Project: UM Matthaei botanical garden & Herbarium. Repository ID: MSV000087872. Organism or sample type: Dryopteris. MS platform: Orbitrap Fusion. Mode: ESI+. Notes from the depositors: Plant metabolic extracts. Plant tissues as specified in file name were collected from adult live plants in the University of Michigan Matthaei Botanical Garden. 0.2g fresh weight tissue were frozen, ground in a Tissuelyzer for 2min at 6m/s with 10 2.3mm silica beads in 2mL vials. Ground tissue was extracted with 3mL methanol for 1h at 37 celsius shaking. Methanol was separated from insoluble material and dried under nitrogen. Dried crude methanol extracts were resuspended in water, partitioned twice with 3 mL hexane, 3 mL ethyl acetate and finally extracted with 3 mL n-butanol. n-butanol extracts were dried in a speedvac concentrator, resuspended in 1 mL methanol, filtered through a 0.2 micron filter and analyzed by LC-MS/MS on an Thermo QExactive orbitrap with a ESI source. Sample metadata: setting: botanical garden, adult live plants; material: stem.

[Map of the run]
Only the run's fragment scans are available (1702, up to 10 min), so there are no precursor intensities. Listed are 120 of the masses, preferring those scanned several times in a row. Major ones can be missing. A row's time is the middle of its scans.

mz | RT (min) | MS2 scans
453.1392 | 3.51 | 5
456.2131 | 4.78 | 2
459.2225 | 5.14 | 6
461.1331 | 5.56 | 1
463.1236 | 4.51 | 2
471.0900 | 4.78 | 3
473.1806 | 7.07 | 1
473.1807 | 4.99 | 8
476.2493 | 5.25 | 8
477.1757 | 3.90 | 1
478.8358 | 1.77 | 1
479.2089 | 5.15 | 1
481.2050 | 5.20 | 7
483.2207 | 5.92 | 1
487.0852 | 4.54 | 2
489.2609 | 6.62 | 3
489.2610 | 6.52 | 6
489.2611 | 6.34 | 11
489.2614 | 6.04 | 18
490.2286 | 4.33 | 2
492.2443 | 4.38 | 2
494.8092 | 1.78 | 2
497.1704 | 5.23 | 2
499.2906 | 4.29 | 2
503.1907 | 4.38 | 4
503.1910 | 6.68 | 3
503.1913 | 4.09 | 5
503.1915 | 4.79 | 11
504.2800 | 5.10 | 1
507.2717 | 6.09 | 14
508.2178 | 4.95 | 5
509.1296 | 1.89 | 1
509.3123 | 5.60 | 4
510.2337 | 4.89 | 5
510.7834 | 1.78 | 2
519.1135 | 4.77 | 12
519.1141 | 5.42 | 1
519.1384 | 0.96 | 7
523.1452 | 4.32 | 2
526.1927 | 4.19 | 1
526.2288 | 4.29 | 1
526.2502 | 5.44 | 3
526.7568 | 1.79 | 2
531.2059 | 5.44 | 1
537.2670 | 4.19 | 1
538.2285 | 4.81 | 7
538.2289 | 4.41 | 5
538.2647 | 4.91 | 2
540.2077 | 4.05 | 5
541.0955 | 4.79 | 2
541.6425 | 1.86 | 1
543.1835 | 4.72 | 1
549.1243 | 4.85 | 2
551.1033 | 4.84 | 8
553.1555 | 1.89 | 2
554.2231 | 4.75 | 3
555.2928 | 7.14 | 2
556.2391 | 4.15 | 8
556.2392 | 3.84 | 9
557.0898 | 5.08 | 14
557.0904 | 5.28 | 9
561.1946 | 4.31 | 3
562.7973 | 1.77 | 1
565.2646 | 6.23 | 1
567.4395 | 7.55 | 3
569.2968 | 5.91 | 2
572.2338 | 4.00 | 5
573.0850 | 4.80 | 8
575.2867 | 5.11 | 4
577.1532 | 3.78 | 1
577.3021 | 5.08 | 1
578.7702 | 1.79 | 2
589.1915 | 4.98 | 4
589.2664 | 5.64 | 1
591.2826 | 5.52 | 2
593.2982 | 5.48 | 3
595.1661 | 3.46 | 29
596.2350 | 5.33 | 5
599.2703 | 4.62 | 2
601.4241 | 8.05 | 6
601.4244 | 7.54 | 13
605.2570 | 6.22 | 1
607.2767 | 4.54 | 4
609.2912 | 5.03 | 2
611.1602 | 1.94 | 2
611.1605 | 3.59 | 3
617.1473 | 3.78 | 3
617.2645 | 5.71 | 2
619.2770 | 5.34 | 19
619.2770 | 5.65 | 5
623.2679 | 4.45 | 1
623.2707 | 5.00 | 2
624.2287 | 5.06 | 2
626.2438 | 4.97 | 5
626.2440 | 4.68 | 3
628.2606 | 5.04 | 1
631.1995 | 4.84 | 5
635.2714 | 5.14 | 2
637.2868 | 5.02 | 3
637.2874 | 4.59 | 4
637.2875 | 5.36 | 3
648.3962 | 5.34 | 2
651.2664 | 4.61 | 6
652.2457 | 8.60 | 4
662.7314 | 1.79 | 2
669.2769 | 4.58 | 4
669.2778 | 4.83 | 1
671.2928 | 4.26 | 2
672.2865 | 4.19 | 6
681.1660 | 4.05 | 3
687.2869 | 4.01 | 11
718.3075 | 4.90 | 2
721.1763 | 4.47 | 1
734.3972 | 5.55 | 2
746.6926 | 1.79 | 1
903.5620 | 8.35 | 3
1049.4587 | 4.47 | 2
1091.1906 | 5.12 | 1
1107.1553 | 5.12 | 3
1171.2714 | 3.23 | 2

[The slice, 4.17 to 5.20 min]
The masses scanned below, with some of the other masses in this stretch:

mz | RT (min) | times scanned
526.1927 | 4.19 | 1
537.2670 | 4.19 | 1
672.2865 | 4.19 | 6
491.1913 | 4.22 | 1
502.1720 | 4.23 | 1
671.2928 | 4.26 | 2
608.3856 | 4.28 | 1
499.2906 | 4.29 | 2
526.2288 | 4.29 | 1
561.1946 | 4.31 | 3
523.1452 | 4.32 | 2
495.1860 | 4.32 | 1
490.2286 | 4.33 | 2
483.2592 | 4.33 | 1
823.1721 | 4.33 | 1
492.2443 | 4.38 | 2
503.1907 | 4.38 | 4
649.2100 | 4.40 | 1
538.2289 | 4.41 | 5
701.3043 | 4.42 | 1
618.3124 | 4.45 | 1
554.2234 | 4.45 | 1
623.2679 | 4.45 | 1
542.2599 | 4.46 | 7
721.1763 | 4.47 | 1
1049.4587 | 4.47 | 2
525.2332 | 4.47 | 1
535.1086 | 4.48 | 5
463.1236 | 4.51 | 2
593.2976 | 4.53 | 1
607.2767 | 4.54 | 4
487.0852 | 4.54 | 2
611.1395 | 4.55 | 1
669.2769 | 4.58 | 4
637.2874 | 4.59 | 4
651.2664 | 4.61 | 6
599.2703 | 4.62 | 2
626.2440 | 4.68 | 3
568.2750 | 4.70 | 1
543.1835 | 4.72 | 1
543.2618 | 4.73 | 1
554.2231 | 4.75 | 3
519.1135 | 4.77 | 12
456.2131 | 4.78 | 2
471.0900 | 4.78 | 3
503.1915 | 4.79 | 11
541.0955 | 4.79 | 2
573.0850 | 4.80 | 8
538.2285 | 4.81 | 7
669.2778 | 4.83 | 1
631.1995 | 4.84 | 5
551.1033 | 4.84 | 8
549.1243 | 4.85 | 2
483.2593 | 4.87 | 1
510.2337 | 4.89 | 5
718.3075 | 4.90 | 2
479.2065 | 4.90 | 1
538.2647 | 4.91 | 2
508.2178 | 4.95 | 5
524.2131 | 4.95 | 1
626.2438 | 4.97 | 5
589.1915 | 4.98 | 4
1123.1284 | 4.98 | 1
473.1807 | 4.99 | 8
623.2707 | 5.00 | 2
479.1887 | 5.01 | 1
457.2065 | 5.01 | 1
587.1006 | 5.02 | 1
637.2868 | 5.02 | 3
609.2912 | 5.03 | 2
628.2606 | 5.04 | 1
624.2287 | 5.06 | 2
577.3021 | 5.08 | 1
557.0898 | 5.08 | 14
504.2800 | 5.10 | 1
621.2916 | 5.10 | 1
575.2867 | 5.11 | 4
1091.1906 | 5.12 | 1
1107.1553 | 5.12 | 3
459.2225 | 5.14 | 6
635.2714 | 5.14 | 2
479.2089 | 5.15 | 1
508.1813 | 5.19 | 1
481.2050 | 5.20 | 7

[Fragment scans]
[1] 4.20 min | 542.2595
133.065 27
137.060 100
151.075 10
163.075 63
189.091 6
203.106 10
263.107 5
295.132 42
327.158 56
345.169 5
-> Tentatively Secoisolariciresinol monoglucoside, COc1cc(CC(CO)C(COC2OC(CO)C(O)C(O)C2O)Cc2ccc(O)c(OC)c2)ccc1O or a related isomer (C26H36O11, [M+NH4]+). Estimated probability 0.52. Class: Lignan glycosides.
Fragment ions: 345.169 C20H25O5+ (C6H15NO6 lost); 295.132 C19H19O3+; 263.107 C18H15O2+; 203.106 C13H15O2+; 189.091 C12H13O2+; 163.075 C10H11O2+; 151.075 C9H11O2+; 137.060 C8H9O2+; 133.065 C9H9O+
Chance of each structure for C26H36O11 [M+NH4]+: Secoisolariciresinol monoglucoside, COc1cc(CC(CO)C(COC2OC(CO)C(O)C(O)C2O)Cc2ccc(O)c(OC)c2)ccc1O, p=0.41; COc1cc(CC(CO)C(CO)Cc2ccc(OC3OC(CO)C(O)C(O)C3O)c(OC)c2)ccc1O, p=0.11; something else, p=0.48

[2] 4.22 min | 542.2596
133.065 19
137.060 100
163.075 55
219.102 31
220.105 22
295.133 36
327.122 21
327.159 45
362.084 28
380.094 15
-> Tentatively Secoisolariciresinol monoglucoside, COc1cc(CC(CO)C(COC2OC(CO)C(O)C(O)C2O)Cc2ccc(O)c(OC)c2)ccc1O or a related isomer (C26H36O11, [M+NH4]+). Estimated probability 0.52. Class: Lignan glycosides.
Fragment ions: 362.084 C14H18O11+•; 295.133 C19H19O3+; 219.102 C13H15O3+; 163.075 C10H11O2+; 137.060 C8H9O2+; 133.065 C9H9O+
Chance of each structure for C26H36O11 [M+NH4]+: Secoisolariciresinol monoglucoside, COc1cc(CC(CO)C(COC2OC(CO)C(O)C(O)C2O)Cc2ccc(O)c(OC)c2)ccc1O, p=0.41; COc1cc(CC(CO)C(CO)Cc2ccc(OC3OC(CO)C(O)C(O)C3O)c(OC)c2)ccc1O, p=0.11; something else, p=0.48

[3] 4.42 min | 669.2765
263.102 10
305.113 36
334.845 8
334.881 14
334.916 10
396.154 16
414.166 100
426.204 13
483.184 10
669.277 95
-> Composition C32H45O15+; not identified further. A better scan would help confirm this. Estimated probability 0.94.
Fragment ions: 669.277 C32H45O15+ precursor; 426.204 C25H30O6+•; 414.166 C23H26O7+•

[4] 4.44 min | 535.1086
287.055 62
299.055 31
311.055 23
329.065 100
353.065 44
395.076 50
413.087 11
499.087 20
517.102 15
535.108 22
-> Tentatively O=C(O)CC(=O)OCC1OC(c2c(O)cc3oc(-c4ccc(O)c(O)c4)cc(=O)c3c2O)C(O)C(O)C1O (C24H22O14, [M+H]+). Estimated probability 0.53. Class: Flavonoids.
Fragment ions: 535.108 C24H23O14+ precursor; 499.087 C24H19O12+ (2 H2O lost); 413.087 C21H17O9+ (C3H6O5 lost); 395.076 C21H15O8+ (C3H8O6 lost); 353.065 C19H13O7+ (C5H10O7 lost); 329.065 C17H13O7+; 311.055 C17H11O6+; 299.055 C16H11O6+; 287.055 C15H11O6+
Chance of each structure for C24H22O14 [M+H]+: O=C(O)CC(=O)OCC1OC(c2c(O)cc3oc(-c4ccc(O)c(O)c4)cc(=O)c3c2O)C(O)C(O)C1O, p=0.53; something else, p=0.47

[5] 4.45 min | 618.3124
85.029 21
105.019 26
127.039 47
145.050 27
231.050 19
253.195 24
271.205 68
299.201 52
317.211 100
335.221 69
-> Likely formula C29H44O13 ([M+NH4]+, ion C29H48NO13+). Estimated probability 0.99.
Fragment ions: 335.221 C20H31O4+; 317.211 C20H29O3+; 299.201 C20H27O2+; 271.205 C19H27O+; 253.195 C19H25+; 231.050 C9H11O7+; 145.050 C6H9O4+; 127.039 C6H7O3+; 105.019 C3H5O4+; 85.029 C4H5O2+

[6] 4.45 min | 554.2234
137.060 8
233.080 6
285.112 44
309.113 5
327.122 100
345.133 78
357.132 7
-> Likely formula C26H32O12 ([M+NH4]+, ion C26H36NO12+). Estimated probability 1.00. Class: 2-arylbenzofuran flavonoids.
Fragment ions: 357.132 C20H21O6+ (C6H15NO6 lost); 345.133 C19H21O6+; 327.122 C19H19O5+; 285.112 C17H17O4+; 233.080 C13H13O4+; 137.060 C8H9O2+

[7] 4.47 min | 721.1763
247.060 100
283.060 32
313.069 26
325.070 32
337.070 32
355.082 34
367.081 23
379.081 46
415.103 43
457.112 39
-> Likely formula C36H32O16 ([M+H]+, ion C36H33O16+). Estimated probability 0.98.
Fragment ions: 457.112 C23H21O10+; 415.103 C21H19O9+; 379.081 C21H15O7+; 367.081 C20H15O7+; 355.082 C19H15O7+; 337.070 C19H13O6+; 325.070 C18H13O6+; 283.060 C16H11O5+; 247.060 C13H11O5+

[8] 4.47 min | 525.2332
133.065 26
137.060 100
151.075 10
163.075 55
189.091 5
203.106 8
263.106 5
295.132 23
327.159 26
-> This mass peaks at the same time as that of scan 1, and the two masses fit one molecule, C26H36O11, as [M+NH4]+ there and [M+H]+ here. Tentatively Secoisolariciresinol monoglucoside, COc1cc(CC(CO)C(COC2OC(CO)C(O)C(O)C2O)Cc2ccc(O)c(OC)c2)ccc1O or a related isomer (C26H36O11, [M+H]+). Estimated probability 0.51. Class: Lignan glycosides.
Fragment ions: 327.159 C20H23O4+ (C6H14O7 lost); 263.106 C18H15O2+; 203.106 C13H15O2+; 189.091 C12H13O2+; 163.075 C10H11O2+; 151.075 C9H11O2+; 137.060 C8H9O2+; 133.065 C9H9O+
Chance of each structure for C26H36O11 [M+H]+: Secoisolariciresinol monoglucoside, COc1cc(CC(CO)C(COC2OC(CO)C(O)C(O)C2O)Cc2ccc(O)c(OC)c2)ccc1O, p=0.27; something else, p=0.73

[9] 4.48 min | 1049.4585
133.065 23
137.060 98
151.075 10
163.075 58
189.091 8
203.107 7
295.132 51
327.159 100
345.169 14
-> This mass peaks at the same time as that of scan 1, and the two masses fit one molecule, C26H36O11, as [M+NH4]+ there and [2M+H]+ here. The ion is then C52H73O22+.
Fragment ions: 345.169 C20H25O5+; 327.159 C20H23O4+; 295.132 C19H19O3+; 203.107 C13H15O2+; 189.091 C12H13O2+; 163.075 C10H11O2+; 151.075 C9H11O2+; 137.060 C8H9O2+; 133.065 C9H9O+

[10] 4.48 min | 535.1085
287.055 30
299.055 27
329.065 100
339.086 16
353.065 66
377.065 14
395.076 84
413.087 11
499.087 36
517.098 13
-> Tentatively O=C(O)CC(=O)OCC1OC(c2c(O)cc3oc(-c4ccc(O)c(O)c4)cc(=O)c3c2O)C(O)C(O)C1O (C24H22O14, [M+H]+). Estimated probability 0.54.
Fragment ions: 517.098 C24H21O13+ (H2O lost); 499.087 C24H19O12+ (2 H2O lost); 413.087 C21H17O9+ (C3H6O5 lost); 395.076 C21H15O8+ (C3H8O6 lost); 377.065 C21H13O7+; 353.065 C19H13O7+ (C5H10O7 lost); 339.086 C19H15O6+ (C5H8O8 lost); 329.065 C17H13O7+; 299.055 C16H11O6+; 287.055 C15H11O6+
Chance of each structure for C24H22O14 [M+H]+: O=C(O)CC(=O)OCC1OC(c2c(O)cc3oc(-c4ccc(O)c(O)c4)cc(=O)c3c2O)C(O)C(O)C1O, p=0.54; something else, p=0.46

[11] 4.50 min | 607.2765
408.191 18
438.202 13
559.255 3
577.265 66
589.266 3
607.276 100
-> Precursor loses CH2O to 577.265. Tentative formulas, best first: C31H43O12+, score 0.79. Top candidate: [M+H]+ of C31H42O12. Under C31H43O12+: fragment formulas: 589.266 C31H41O11+, 577.265 C30H41O11+, 559.255 C30H39O10+. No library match.

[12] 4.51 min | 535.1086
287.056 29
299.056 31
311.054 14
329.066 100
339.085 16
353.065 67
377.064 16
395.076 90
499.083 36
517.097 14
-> Tentatively O=C(O)CC(=O)OCC1OC(c2c(O)cc3oc(-c4ccc(O)c(O)c4)cc(=O)c3c2O)C(O)C(O)C1O (C24H22O14, [M+H]+). Estimated probability 0.54.
Fragment ions: 517.097 C24H21O13+ (H2O lost); 395.076 C21H15O8+ (C3H8O6 lost); 353.065 C19H13O7+ (C5H10O7 lost); 339.085 C19H15O6+ (C5H8O8 lost); 329.066 C17H13O7+; 311.054 C17H11O6+; 299.056 C16H11O6+; 287.056 C15H11O6+
Chance of each structure for C24H22O14 [M+H]+: O=C(O)CC(=O)OCC1OC(c2c(O)cc3oc(-c4ccc(O)c(O)c4)cc(=O)c3c2O)C(O)C(O)C1O, p=0.54; something else, p=0.46

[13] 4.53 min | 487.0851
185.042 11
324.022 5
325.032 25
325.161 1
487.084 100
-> Tentatively Hyperoside, O=c1c(OC2OC(CO)C(O)C(O)C2O)c(-c2ccc(O)c(O)c2)oc2cc(O)cc(O)c12 or a related isomer (C21H20O12, [M+Na]+). Estimated probability 0.64. Class: Flavonoids.
Fragment ions: 487.084 C21H20NaO12+ precursor; 325.032 C15H10NaO7+ (C6H10O5 lost); 185.042 C6H10NaO5+

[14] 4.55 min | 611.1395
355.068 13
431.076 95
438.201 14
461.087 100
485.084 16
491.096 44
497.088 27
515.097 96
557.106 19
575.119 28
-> Likely formula C30H26O14 ([M+H]+, ion C30H27O14+). Estimated probability 0.90.
Fragment ions: 575.119 C30H23O12+ (2 H2O lost); 557.106 C30H21O11+ (3 H2O lost); 515.097 C28H19O10+; 497.088 C28H17O9+; 491.096 C26H19O10+ (C4H8O4 lost); 461.087 C25H17O9+ (C5H10O5 lost); 431.076 C24H15O8+ (C6H12O6 lost); 355.068 C15H15O10+

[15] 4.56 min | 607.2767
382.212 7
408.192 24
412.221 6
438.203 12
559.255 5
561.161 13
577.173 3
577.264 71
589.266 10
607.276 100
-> Precursor loses H2O to 589.266. Tentative formulas, best first: C32H39N4O8+, score 0.23. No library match.

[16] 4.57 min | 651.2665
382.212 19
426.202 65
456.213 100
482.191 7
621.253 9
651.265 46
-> Ion formula probably C33H39N4O10+. A better scan would help confirm this. Estimated probability 0.72.
Fragment ions: 651.265 C33H39N4O10+ precursor; 621.253 C32H37N4O9+ (CH2O lost); 482.191 C25H28N3O7+ (C8H11NO3 lost); 456.213 C24H30N3O6+ (C9H9NO4 lost); 426.202 C23H28N3O5+; 382.212 C22H28N3O3+

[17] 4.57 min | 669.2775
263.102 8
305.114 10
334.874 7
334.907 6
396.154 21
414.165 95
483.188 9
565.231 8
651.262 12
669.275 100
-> Ion formula probably C32H45O15+. A better scan would help confirm this.

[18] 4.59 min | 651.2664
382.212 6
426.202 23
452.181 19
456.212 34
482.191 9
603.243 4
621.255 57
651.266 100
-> Ion formula probably C33H39N4O10+. A better scan would help confirm this. Estimated probability 0.70.
Fragment ions: 651.266 C33H39N4O10+ precursor; 621.255 C32H37N4O9+ (CH2O lost); 603.243 C32H35N4O8+ (CH4O2 lost); 482.191 C25H28N3O7+ (C8H11NO3 lost); 456.212 C24H30N3O6+ (C9H9NO4 lost); 452.181 C24H26N3O6+ (C9H13NO4 lost); 426.202 C23H28N3O5+; 382.212 C22H28N3O3+

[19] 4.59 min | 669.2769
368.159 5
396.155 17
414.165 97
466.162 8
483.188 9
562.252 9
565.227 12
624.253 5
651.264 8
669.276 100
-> Ion formula probably C32H45O15+. A better scan would help confirm this.

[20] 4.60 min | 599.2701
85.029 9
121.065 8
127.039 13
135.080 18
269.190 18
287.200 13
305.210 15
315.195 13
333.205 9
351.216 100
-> Likely formula C29H42O13 ([M+H]+, ion C29H43O13+). Estimated probability 0.95. Class: Prenol lipids.
Fragment ions: 351.216 C20H31O5+; 333.205 C20H29O4+; 315.195 C20H27O3+; 305.210 C19H29O3+; 287.200 C19H27O2+; 269.190 C19H25O+; 135.080 C9H11O+; 127.039 C6H7O3+; 121.065 C8H9O+; 85.029 C4H5O2+

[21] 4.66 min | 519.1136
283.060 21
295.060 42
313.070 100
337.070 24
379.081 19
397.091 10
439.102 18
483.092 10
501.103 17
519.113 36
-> Likely formula C24H22O13 ([M+H]+, ion C24H23O13+). Estimated probability 0.99.
Fragment ions: 519.113 C24H23O13+ precursor; 501.103 C24H21O12+ (H2O lost); 483.092 C24H19O11+ (2 H2O lost); 439.102 C23H19O9+ (CH4O4 lost); 397.091 C21H17O8+ (C3H6O5 lost); 379.081 C21H15O7+ (C3H8O6 lost); 337.070 C19H13O6+ (C5H10O7 lost); 313.070 C17H13O6+; 295.060 C17H11O5+; 283.060 C16H11O5+

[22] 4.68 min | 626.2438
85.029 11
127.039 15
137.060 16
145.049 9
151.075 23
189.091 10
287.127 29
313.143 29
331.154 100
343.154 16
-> Likely formula C29H36O14 ([M+NH4]+, ion C29H40NO14+). Estimated probability 0.95.
Fragment ions: 343.154 C20H23O5+; 331.154 C19H23O5+; 313.143 C19H21O4+; 287.127 C17H19O4+; 189.091 C12H13O2+; 151.075 C9H11O2+; 145.049 C6H9O4+; 137.060 C8H9O2+; 127.039 C6H7O3+; 85.029 C4H5O2+
Chance of each structure for C29H36O14 [M+NH4]+: COc1cc(C2Oc3c(OC)cc(CCCO)cc3C2COC2OC(COC(=O)CC(=O)O)C(O)C(O)C2O)ccc1O (in silico), p=0.21; something else, p=0.79

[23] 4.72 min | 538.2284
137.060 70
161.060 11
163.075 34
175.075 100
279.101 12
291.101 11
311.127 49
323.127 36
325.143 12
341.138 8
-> Tentatively COc1cc(C2Oc3c(OC)cc(C=CCO)cc3C2COC2OC(CO)C(O)C(O)C2O)ccc1O or a related isomer (C26H32O11, [M+NH4]+). Estimated probability 0.52. Class: 2-arylbenzofuran flavonoids.
Fragment ions: 341.138 C20H21O5+ (C6H15NO6 lost); 325.143 C20H21O4+; 311.127 C19H19O4+; 291.101 C19H15O3+; 279.101 C18H15O3+; 175.075 C11H11O2+; 163.075 C10H11O2+; 161.060 C10H9O2+; 137.060 C8H9O2+

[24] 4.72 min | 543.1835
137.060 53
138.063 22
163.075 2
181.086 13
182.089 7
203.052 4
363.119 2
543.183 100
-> Elutes with scan 23, and the two masses fit one molecule, C26H32O11, as [M+NH4]+ there and [M+Na]+ here. That would make the ion C26H32NaO11+.
Fragment ions: 543.183 C26H32NaO11+ precursor; 363.119 C20H20NaO5+ (C6H12O6 lost); 203.052 C6H12NaO6+; 181.086 C10H13O3+; 163.075 C10H11O2+; 137.060 C8H9O2+
Chance of each structure for C26H32O11 [M+Na]+: Matairesinoside, COc1cc(CC2COC(=O)C2Cc2ccc(OC3OC(CO)C(O)C(O)C3O)c(OC)c2)ccc1O, p=0.22; COc1cc(C2Oc3c(OC)cc(C=CCOC4OC(CO)C(O)C(O)C4O)cc3C2CO)ccc1O, p=0.05; Styraxlignolide d, COc1cc(CC2C(=O)OCC2Cc2ccc(OC3OC(CO)C(O)C(O)C3O)c(OC)c2)ccc1O, p=0.04; something else, p=0.69

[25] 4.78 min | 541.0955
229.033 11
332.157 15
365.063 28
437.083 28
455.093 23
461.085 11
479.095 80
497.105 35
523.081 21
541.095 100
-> Elutes with scan 21, and the two masses fit one molecule, C24H22O13, as [M+H]+ there and [M+Na]+ here. That would make the ion C24H22NaO13+.
Fragment ions: 541.095 C24H22NaO13+ precursor; 497.105 C23H22NaO11+ (CO2 lost); 479.095 C23H20NaO10+ (CH2O3 lost); 461.085 C23H18NaO9+ (CH4O4 lost); 437.083 C21H18NaO9+ (C3H4O4 lost); 365.063 C18H14NaO7+ (C6H8O6 lost); 229.033 C7H10NaO7+
Chance of each structure for C24H22O13 [M+Na]+: O=C(O)CC(=O)OCC1OC(c2c(O)cc3oc(-c4ccc(O)cc4)cc(=O)c3c2O)C(O)C(O)C1O (in silico), p=0.07; O=C(O)CC(=O)OCC1OC(c2c(O)cc(O)c3c(=O)cc(-c4ccc(O)cc4)oc23)C(O)C(O)C1O, p=0.05; something else, p=0.88

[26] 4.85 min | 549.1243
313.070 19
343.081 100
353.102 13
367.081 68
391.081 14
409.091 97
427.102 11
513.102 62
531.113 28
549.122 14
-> Likely formula C25H24O14 ([M+H]+, ion C25H25O14+). Estimated probability 1.00.
Fragment ions: 549.122 C25H25O14+ precursor; 531.113 C25H23O13+ (H2O lost); 513.102 C25H21O12+ (2 H2O lost); 427.102 C22H19O9+ (C3H6O5 lost); 409.091 C22H17O8+ (C3H8O6 lost); 391.081 C22H15O7+; 367.081 C20H15O7+ (C5H10O7 lost); 353.102 C20H17O6+ (C5H8O8 lost); 343.081 C18H15O7+; 313.070 C17H13O6+
Chance of each structure for C25H24O14 [M+H]+: COc1cc(-c2cc(=O)c3c(O)c(C4OC(COC(=O)CC(=O)O)C(O)C(O)C4O)c(O)cc3o2)ccc1O (in silico), p=0.16; COc1ccc(-c2cc(=O)c3c(O)c(C4OC(COC(=O)CC(=O)O)C(O)C(O)C4O)c(O)cc3o2)cc1O (in silico), p=0.03; something else, p=0.81

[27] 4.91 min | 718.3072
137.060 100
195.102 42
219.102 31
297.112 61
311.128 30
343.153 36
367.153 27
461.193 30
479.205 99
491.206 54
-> Likely formula C36H44O14 ([M+NH4]+, ion C36H48NO14+). Estimated probability 0.97.
Fragment ions: 491.206 C29H31O7+; 479.205 C28H31O7+; 367.153 C22H23O5+; 343.153 C20H23O5+; 311.128 C19H19O4+; 297.112 C18H17O4+; 219.102 C13H15O3+; 195.102 C11H15O3+; 137.060 C8H9O2+

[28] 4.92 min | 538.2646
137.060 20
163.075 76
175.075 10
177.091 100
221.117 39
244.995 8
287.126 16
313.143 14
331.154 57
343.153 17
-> Likely formula C27H36O10 ([M+NH4]+, ion C27H40NO10+). Estimated probability 0.95.
Fragment ions: 343.153 C20H23O5+ (C7H17NO5 lost); 331.154 C19H23O5+; 313.143 C19H21O4+; 221.117 C13H17O3+; 177.091 C11H13O2+; 175.075 C11H11O2+; 163.075 C10H11O2+; 137.060 C8H9O2+
Chance of each structure for C27H36O10 [M+NH4]+: COc1cc(C2Oc3c(OC)cc(CCCO)cc3C2COC2CC(CO)C(O)C(O)C2O)ccc1O, p=0.18; something else, p=0.82

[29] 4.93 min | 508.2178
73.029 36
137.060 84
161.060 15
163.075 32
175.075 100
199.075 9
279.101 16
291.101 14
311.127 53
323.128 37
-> Likely formula C25H30O10 ([M+NH4]+, ion C25H34NO10+). Estimated probability 1.00.
Fragment ions: 311.127 C19H19O4+ (C6H15NO6 lost); 279.101 C18H15O3+; 199.075 C13H11O2+; 175.075 C11H11O2+; 163.075 C10H11O2+; 161.060 C10H9O2+; 137.060 C8H9O2+; 73.029 C3H5O2+

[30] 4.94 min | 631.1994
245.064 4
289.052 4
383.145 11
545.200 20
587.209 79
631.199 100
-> Likely formula C29H36O14 ([M+Na]+, ion C29H36NaO14+). Estimated probability 0.98.
Fragment ions: 631.199 C29H36NaO14+ precursor; 587.209 C28H36NaO12+ (CO2 lost); 545.200 C26H34NaO11+ (C3H2O3 lost); 383.145 C20H24NaO6+; 289.052 C9H14NaO9+; 245.064 C8H14NaO7+

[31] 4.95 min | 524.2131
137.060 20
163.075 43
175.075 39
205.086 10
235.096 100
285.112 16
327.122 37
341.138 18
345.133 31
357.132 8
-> Likely formula C25H30O11 ([M+NH4]+, ion C25H34NO11+). Estimated probability 0.99.
Fragment ions: 357.132 C20H21O6+ (C5H13NO5 lost); 345.133 C19H21O6+ (C6H13NO5 lost); 341.138 C20H21O5+ (C5H13NO6 lost); 327.122 C19H19O5+ (C6H15NO6 lost); 285.112 C17H17O4+; 235.096 C13H15O4+; 205.086 C12H13O3+; 175.075 C11H11O2+; 163.075 C10H11O2+; 137.060 C8H9O2+

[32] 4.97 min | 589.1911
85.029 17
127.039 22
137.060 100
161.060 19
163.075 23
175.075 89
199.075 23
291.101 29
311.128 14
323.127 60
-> Composition C29H33O13+; not identified further. Estimated probability 0.99.
Fragment ions: 323.127 C20H19O4+; 311.128 C19H19O4+; 291.101 C19H15O3+; 199.075 C13H11O2+; 175.075 C11H11O2+; 163.075 C10H11O2+; 161.060 C10H9O2+; 137.060 C8H9O2+; 127.039 C6H7O3+; 85.029 C4H5O2+

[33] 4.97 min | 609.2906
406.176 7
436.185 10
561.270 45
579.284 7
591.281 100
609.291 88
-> Precursor loses H2O to 591.281. Tentative formulas, best first: C32H41N4O8+, score 0.09. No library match.

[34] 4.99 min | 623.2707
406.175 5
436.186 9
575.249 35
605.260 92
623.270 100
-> Likely formula C32H38N4O9 ([M+H]+, ion C32H39N4O9+). A better scan would help confirm this. Estimated probability 0.71.
Fragment ions: 623.270 C32H39N4O9+ precursor; 605.260 C32H37N4O8+ (H2O lost); 575.249 C31H35N4O7+ (CH4O2 lost); 436.186 C24H26N3O5+ (C8H13NO4 lost); 406.175 C23H24N3O4+

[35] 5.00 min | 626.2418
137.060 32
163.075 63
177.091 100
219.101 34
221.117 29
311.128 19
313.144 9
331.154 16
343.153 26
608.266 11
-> Likely formula C29H36O14 ([M+NH4]+, ion C29H40NO14+). Estimated probability 0.88.
Fragment ions: 343.153 C20H23O5+; 331.154 C19H23O5+; 313.144 C19H21O4+; 311.128 C19H19O4+; 221.117 C13H17O3+; 219.101 C13H15O3+; 177.091 C11H13O2+; 163.075 C10H11O2+; 137.060 C8H9O2+
Chance of each structure for C29H36O14 [M+NH4]+: COc1cc(C2Oc3c(OC)cc(CCCO)cc3C2COC2OC(COC(=O)CC(=O)O)C(O)C(O)C2O)ccc1O (in silico), p=0.19; something else, p=0.81

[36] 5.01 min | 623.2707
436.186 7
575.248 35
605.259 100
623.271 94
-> Ion formula probably C32H39N4O9+. A better scan would help confirm this. Estimated probability 0.67.
Fragment ions: 623.271 C32H39N4O9+ precursor; 605.259 C32H37N4O8+ (H2O lost); 575.248 C31H35N4O7+ (CH4O2 lost); 436.186 C24H26N3O5+ (C8H13NO4 lost)

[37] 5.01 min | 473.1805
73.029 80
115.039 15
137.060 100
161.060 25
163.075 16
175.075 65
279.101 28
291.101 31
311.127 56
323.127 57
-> Elutes with scan 29, and together they fit one molecule, C25H30O10, as [M+NH4]+ there and [M+H-H2O]+ here. That would make the ion C25H29O9+.
Fragment ions: 323.127 C20H19O4+ (C5H10O5 lost); 311.127 C19H19O4+ (C6H10O5 lost); 291.101 C19H15O3+ (C6H14O6 lost); 279.101 C18H15O3+ (C7H14O6 lost); 175.075 C11H11O2+; 163.075 C10H11O2+; 161.060 C10H9O2+; 137.060 C8H9O2+; 115.039 C5H7O3+; 73.029 C3H5O2+

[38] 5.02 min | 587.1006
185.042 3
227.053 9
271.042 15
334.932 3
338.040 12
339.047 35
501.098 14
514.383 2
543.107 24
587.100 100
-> Likely formula C25H24O15 ([M+Na]+, ion C25H24NaO15+). Estimated probability 1.00. Class: Flavonoids.
Fragment ions: 587.100 C25H24NaO15+ precursor; 339.047 C16H12NaO7+; 338.040 C16H11NaO7+•; 271.042 C9H12NaO8+; 227.053 C8H12NaO6+; 185.042 C6H10NaO5+
Chance of each structure for C25H24O15 [M+Na]+: Isorhamnetin 3-(6''-malonylglucoside), COc1cc(-c2oc3cc(O)cc(O)c3c(=O)c2OC2OC(COC(=O)CC(=O)O)C(O)C(O)C2O)ccc1O, p=0.23; COc1cc(O)c2c(=O)c(OC3OC(COC(=O)CC(=O)O)C(O)C(O)C3O)c(-c3ccc(O)c(O)c3)oc2c1 (in silico), p=0.09; COc1ccc(-c2oc3cc(O)cc(O)c3c(=O)c2OC2OC(COC(=O)CC(=O)O)C(O)C(O)C2O)cc1O (in silico), p=0.03; something else, p=0.65

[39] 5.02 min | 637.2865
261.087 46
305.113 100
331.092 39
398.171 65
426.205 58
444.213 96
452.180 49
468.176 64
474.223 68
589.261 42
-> Tentative formulas, best first: C33H41N4O9+, score 0.14. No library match.

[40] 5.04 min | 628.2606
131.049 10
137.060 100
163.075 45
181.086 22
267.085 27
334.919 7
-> Likely formula C29H38O14 ([M+NH4]+, ion C29H42NO14+). Estimated probability 0.76.
Fragment ions: 267.085 C13H15O6+; 181.086 C10H13O3+; 163.075 C10H11O2+; 137.060 C8H9O2+; 131.049 C9H7O+
Chance of each structure for C29H38O14 [M+NH4]+: COc1ccc(CCC(=O)c2c(O)cc(OC3OC(CO)C(O)C(O)C3OC3OC(C)C(O)C(C)C3O)cc2O)cc1O, p=0.18; COc1ccc(CCC(=O)c2c(O)cc(OC3OC(CO)C(O)C(O)C3OC3CC(C)C(O)C(O)C3O)cc2O)cc1O, p=0.08; COc1ccc(CCC(=O)c2c(O)cc(OC3CC(CO)C(O)C(O)C3OC3OC(C)C(O)C(O)C3O)cc2O)cc1O, p=0.06; something else, p=0.68

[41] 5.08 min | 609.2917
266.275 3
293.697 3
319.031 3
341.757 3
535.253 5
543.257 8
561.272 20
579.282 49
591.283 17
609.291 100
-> Ion formula probably C33H37N8O4+. Estimated probability 0.63.
Fragment ions: 609.291 C33H37N8O4+ precursor; 591.283 C33H35N8O3+ (H2O lost); 579.282 C32H35N8O3+ (CH2O lost); 561.272 C32H33N8O2+ (CH4O2 lost); 543.257 C29H33N7O4+•
Chance of each structure for C33H36N8O4 [M+H]+: Cn1cc(-c2ccnc(-n3ccn4c5c(cc4c3=O)CC(C)(C)C5)c2CO)cc(Nc2cc3n(n2)CCN(C2COC2)C3)c1=O, p=0.35; CC1COCCN1c1ccc(Nc2cc(-c3ccnc(-n4ccn5c6c(cc5c4=O)CC(C)(C)C6)c3CO)cn(C)c2=O)nn1, p=0.06; CC1COCCN1c1ccc(Nc2cc(-c3ccnc(-n4ncn5c6c(cc5c4=O)CC(C)(C)C6)c3CO)cn(C)c2=O)nc1, p=0.05; something else, p=0.54

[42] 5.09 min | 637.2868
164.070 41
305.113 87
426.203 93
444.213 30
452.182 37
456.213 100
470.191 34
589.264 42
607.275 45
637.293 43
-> Ion formula probably C33H41N4O9+. Another ion of the same compound would help confirm this. Estimated probability 0.72.
Fragment ions: 637.293 C33H41N4O9+ precursor; 607.275 C32H39N4O8+ (CH2O lost); 589.264 C32H37N4O7+ (CH4O2 lost); 470.191 C24H28N3O7+ (C9H13NO2 lost); 456.213 C24H30N3O6+ (C9H11NO3 lost); 452.182 C24H26N3O6+ (C9H15NO3 lost); 444.213 C23H30N3O6+ (C10H11NO3 lost); 426.203 C23H28N3O5+; 305.113 C15H17N2O5+; 164.070 C9H10NO2+

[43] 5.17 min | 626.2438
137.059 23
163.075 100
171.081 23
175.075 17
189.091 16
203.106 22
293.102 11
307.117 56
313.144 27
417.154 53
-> Ion formula probably C29H40NO14+. Estimated probability 0.83.
Fragment ions: 417.154 C22H25O8+; 313.144 C19H21O4+; 307.117 C16H19O6+; 293.102 C15H17O6+; 203.106 C13H15O2+; 189.091 C12H13O2+; 175.075 C11H11O2+; 171.081 C12H11O+; 163.075 C10H11O2+; 137.059 C8H9O2+

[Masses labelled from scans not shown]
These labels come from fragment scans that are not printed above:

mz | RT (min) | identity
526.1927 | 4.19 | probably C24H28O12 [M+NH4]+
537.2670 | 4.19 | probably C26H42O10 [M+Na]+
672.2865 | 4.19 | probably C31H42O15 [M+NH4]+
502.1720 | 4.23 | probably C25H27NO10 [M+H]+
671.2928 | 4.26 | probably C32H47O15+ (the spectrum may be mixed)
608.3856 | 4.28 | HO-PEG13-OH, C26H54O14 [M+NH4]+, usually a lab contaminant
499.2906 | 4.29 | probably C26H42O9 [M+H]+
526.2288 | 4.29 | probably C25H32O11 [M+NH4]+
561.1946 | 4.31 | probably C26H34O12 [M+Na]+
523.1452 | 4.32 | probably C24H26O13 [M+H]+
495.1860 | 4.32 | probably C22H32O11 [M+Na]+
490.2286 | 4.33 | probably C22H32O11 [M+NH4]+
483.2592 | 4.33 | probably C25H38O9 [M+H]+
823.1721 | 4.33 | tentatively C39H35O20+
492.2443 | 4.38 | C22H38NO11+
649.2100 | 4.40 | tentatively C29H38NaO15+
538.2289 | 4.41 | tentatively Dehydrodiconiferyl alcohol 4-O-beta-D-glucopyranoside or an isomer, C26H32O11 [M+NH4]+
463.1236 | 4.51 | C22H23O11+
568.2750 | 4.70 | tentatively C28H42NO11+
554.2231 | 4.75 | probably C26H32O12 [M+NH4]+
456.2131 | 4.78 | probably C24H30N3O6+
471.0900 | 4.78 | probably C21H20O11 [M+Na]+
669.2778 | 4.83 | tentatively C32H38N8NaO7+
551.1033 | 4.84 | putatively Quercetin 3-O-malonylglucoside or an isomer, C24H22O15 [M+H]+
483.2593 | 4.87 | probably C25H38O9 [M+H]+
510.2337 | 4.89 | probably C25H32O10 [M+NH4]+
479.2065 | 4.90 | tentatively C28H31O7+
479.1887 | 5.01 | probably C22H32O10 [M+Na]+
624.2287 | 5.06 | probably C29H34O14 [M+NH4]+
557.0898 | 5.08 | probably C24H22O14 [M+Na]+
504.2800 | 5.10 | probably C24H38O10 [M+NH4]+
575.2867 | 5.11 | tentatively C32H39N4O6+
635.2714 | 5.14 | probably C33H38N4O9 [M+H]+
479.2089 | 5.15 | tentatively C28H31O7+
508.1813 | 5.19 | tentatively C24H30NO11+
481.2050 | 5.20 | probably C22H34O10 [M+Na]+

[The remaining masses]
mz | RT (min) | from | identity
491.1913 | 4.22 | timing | probably [M+H-H2O]+ of the molecule that gives 526.2288 (C25H32O11)
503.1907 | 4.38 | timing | probably [M+H-H2O]+ of the molecule that gives 538.2289 (C26H32O11)
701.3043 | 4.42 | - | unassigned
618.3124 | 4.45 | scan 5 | probably C29H44O13 [M+NH4]+
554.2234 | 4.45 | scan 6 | probably C26H32O12 [M+NH4]+
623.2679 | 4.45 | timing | probably [M+Na]+ of the molecule that gives 618.3124 (C29H44O13)
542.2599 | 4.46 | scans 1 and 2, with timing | probably [M+NH4]+ of the molecule that gives 525.2332 (tentatively Secoisolariciresinol monoglucoside or an isomer)
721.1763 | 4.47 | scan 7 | probably C36H32O16 [M+H]+
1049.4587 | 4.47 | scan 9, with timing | probably [2M+H]+ of the molecule that gives 525.2332 (tentatively Secoisolariciresinol monoglucoside or an isomer)
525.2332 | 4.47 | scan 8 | tentatively Secoisolariciresinol monoglucoside or an isomer, C26H36O11 [M+H]+
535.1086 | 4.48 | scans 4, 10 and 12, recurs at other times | tentatively O=C(O)CC(=O)OCC1OC(c2c(O)cc3oc(-c4ccc(O)c(O)c4)cc(=O)c3c2O)C(O)C(O)C1O, C24H22O14 [M+H]+ (perhaps background, or a peak's tail)
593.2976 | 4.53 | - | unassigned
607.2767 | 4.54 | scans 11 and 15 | unassigned
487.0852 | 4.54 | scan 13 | tentatively Hyperoside or an isomer, C21H20O12 [M+Na]+
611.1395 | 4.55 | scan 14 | probably C30H26O14 [M+H]+
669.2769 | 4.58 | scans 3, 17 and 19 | probably C32H45O15+
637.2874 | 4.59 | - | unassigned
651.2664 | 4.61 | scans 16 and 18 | tentatively C33H39N4O10+
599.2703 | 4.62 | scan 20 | probably C29H42O13 [M+H]+
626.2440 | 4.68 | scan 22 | probably C29H36O14 [M+NH4]+
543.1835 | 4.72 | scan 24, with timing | probably [M+Na]+ of the molecule that gives 538.2285 (C26H32O11)
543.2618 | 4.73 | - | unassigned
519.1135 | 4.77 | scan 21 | probably C24H22O13 [M+H]+
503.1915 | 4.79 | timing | probably [M+H-H2O]+ of the molecule that gives 538.2285 (C26H32O11)
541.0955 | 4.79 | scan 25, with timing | probably [M+Na]+ of the molecule that gives 519.1135 (C24H22O13)
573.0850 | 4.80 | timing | probably [M+Na]+ of the molecule that gives 551.1033 (putatively Quercetin 3-O-malonylglucoside or an isomer)
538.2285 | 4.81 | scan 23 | tentatively COc1cc(C2Oc3c(OC)cc(C=CCO)cc3C2COC2OC(CO)C(O)C(O)C2O)ccc1O or an isomer, C26H32O11 [M+NH4]+
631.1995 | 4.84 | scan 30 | probably C29H36O14 [M+Na]+
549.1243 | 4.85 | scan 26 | probably C25H24O14 [M+H]+
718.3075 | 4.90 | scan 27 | probably C36H44O14 [M+NH4]+
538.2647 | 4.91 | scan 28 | probably C27H36O10 [M+NH4]+
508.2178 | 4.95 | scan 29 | probably C25H30O10 [M+NH4]+
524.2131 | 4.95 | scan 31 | probably C25H30O11 [M+NH4]+
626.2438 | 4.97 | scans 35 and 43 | probably C29H36O14 [M+NH4]+
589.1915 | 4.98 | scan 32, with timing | probably [M+H-H2O]+ of the molecule that gives 624.2287 (C29H34O14)
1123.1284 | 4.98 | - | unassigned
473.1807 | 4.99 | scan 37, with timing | probably [M+H-H2O]+ of the molecule that gives 508.2178 (C25H30O10)
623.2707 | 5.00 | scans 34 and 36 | probably C32H38N4O9 [M+H]+
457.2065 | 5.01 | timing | probably [M+H]+ of the molecule that gives 479.1887 (C22H32O10)
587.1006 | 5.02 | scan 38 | probably C25H24O15 [M+Na]+
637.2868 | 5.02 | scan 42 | tentatively C33H41N4O9+
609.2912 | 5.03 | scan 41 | tentatively C33H37N8O4+
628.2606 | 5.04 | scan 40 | probably C29H38O14 [M+NH4]+
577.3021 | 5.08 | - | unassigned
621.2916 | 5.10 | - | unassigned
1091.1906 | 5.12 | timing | probably [2M+Na]+ of the molecule that gives 557.0898 (C24H22O14)
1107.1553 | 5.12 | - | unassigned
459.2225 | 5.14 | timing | probably [M+H]+ of the molecule that gives 481.2050 (C22H34O10)

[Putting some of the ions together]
- At 4.29 min, 2 masses probably come from one molecule, C25H32O11: 526.2288 [M+NH4]+ and 491.1913 [M+H-H2O]+.
- At 4.41 min, 2 masses probably come from one molecule, tentatively Dehydrodiconiferyl alcohol 4-O-beta-D-glucopyranoside or an isomer (C26H32O11): 538.2289 [M+NH4]+ and 503.1907 [M+H-H2O]+.
- At 4.45 min, 2 masses probably come from one molecule, C29H44O13: 618.3124 [M+NH4]+ and 623.2679 [M+Na]+.
- At 4.47 min, 3 masses probably come from one molecule, tentatively Secoisolariciresinol monoglucoside or an isomer (C26H36O11): 525.2332 [M+H]+, 542.2599 [M+NH4]+ and 1049.4587 [2M+H]+.
- At 4.77 min, 2 masses probably come from one molecule, C24H22O13: 519.1135 [M+H]+ and 541.0955 [M+Na]+.
- At 4.81 min, 3 masses probably come from one molecule, tentatively COc1cc(C2Oc3c(OC)cc(C=CCO)cc3C2COC2OC(CO)C(O)C(O)C2O)ccc1O or an isomer (C26H32O11): 538.2285 [M+NH4]+, 543.1835 [M+Na]+ and 503.1915 [M+H-H2O]+.
- At 4.84 min, 2 masses probably come from one molecule, putatively Quercetin 3-O-malonylglucoside or an isomer (C24H22O15): 551.1033 [M+H]+ and 573.0850 [M+Na]+.
- At 4.95 min, 2 masses probably come from one molecule, C25H30O10: 508.2178 [M+NH4]+ and 473.1807 [M+H-H2O]+.
- At 5.01 min, 2 masses probably come from one molecule, C22H32O10: 479.1887 [M+Na]+ and 457.2065 [M+H]+.
- At 5.06 min, 2 masses probably come from one molecule, C29H34O14: 624.2287 [M+NH4]+ and 589.1915 [M+H-H2O]+.
- At 5.08 min, 2 masses probably come from one molecule, C24H22O14: 557.0898 [M+Na]+ and 1091.1906 [2M+Na]+.
- At 5.20 min, 2 masses probably come from one molecule, C22H34O10: 481.2050 [M+Na]+ and 459.2225 [M+H]+.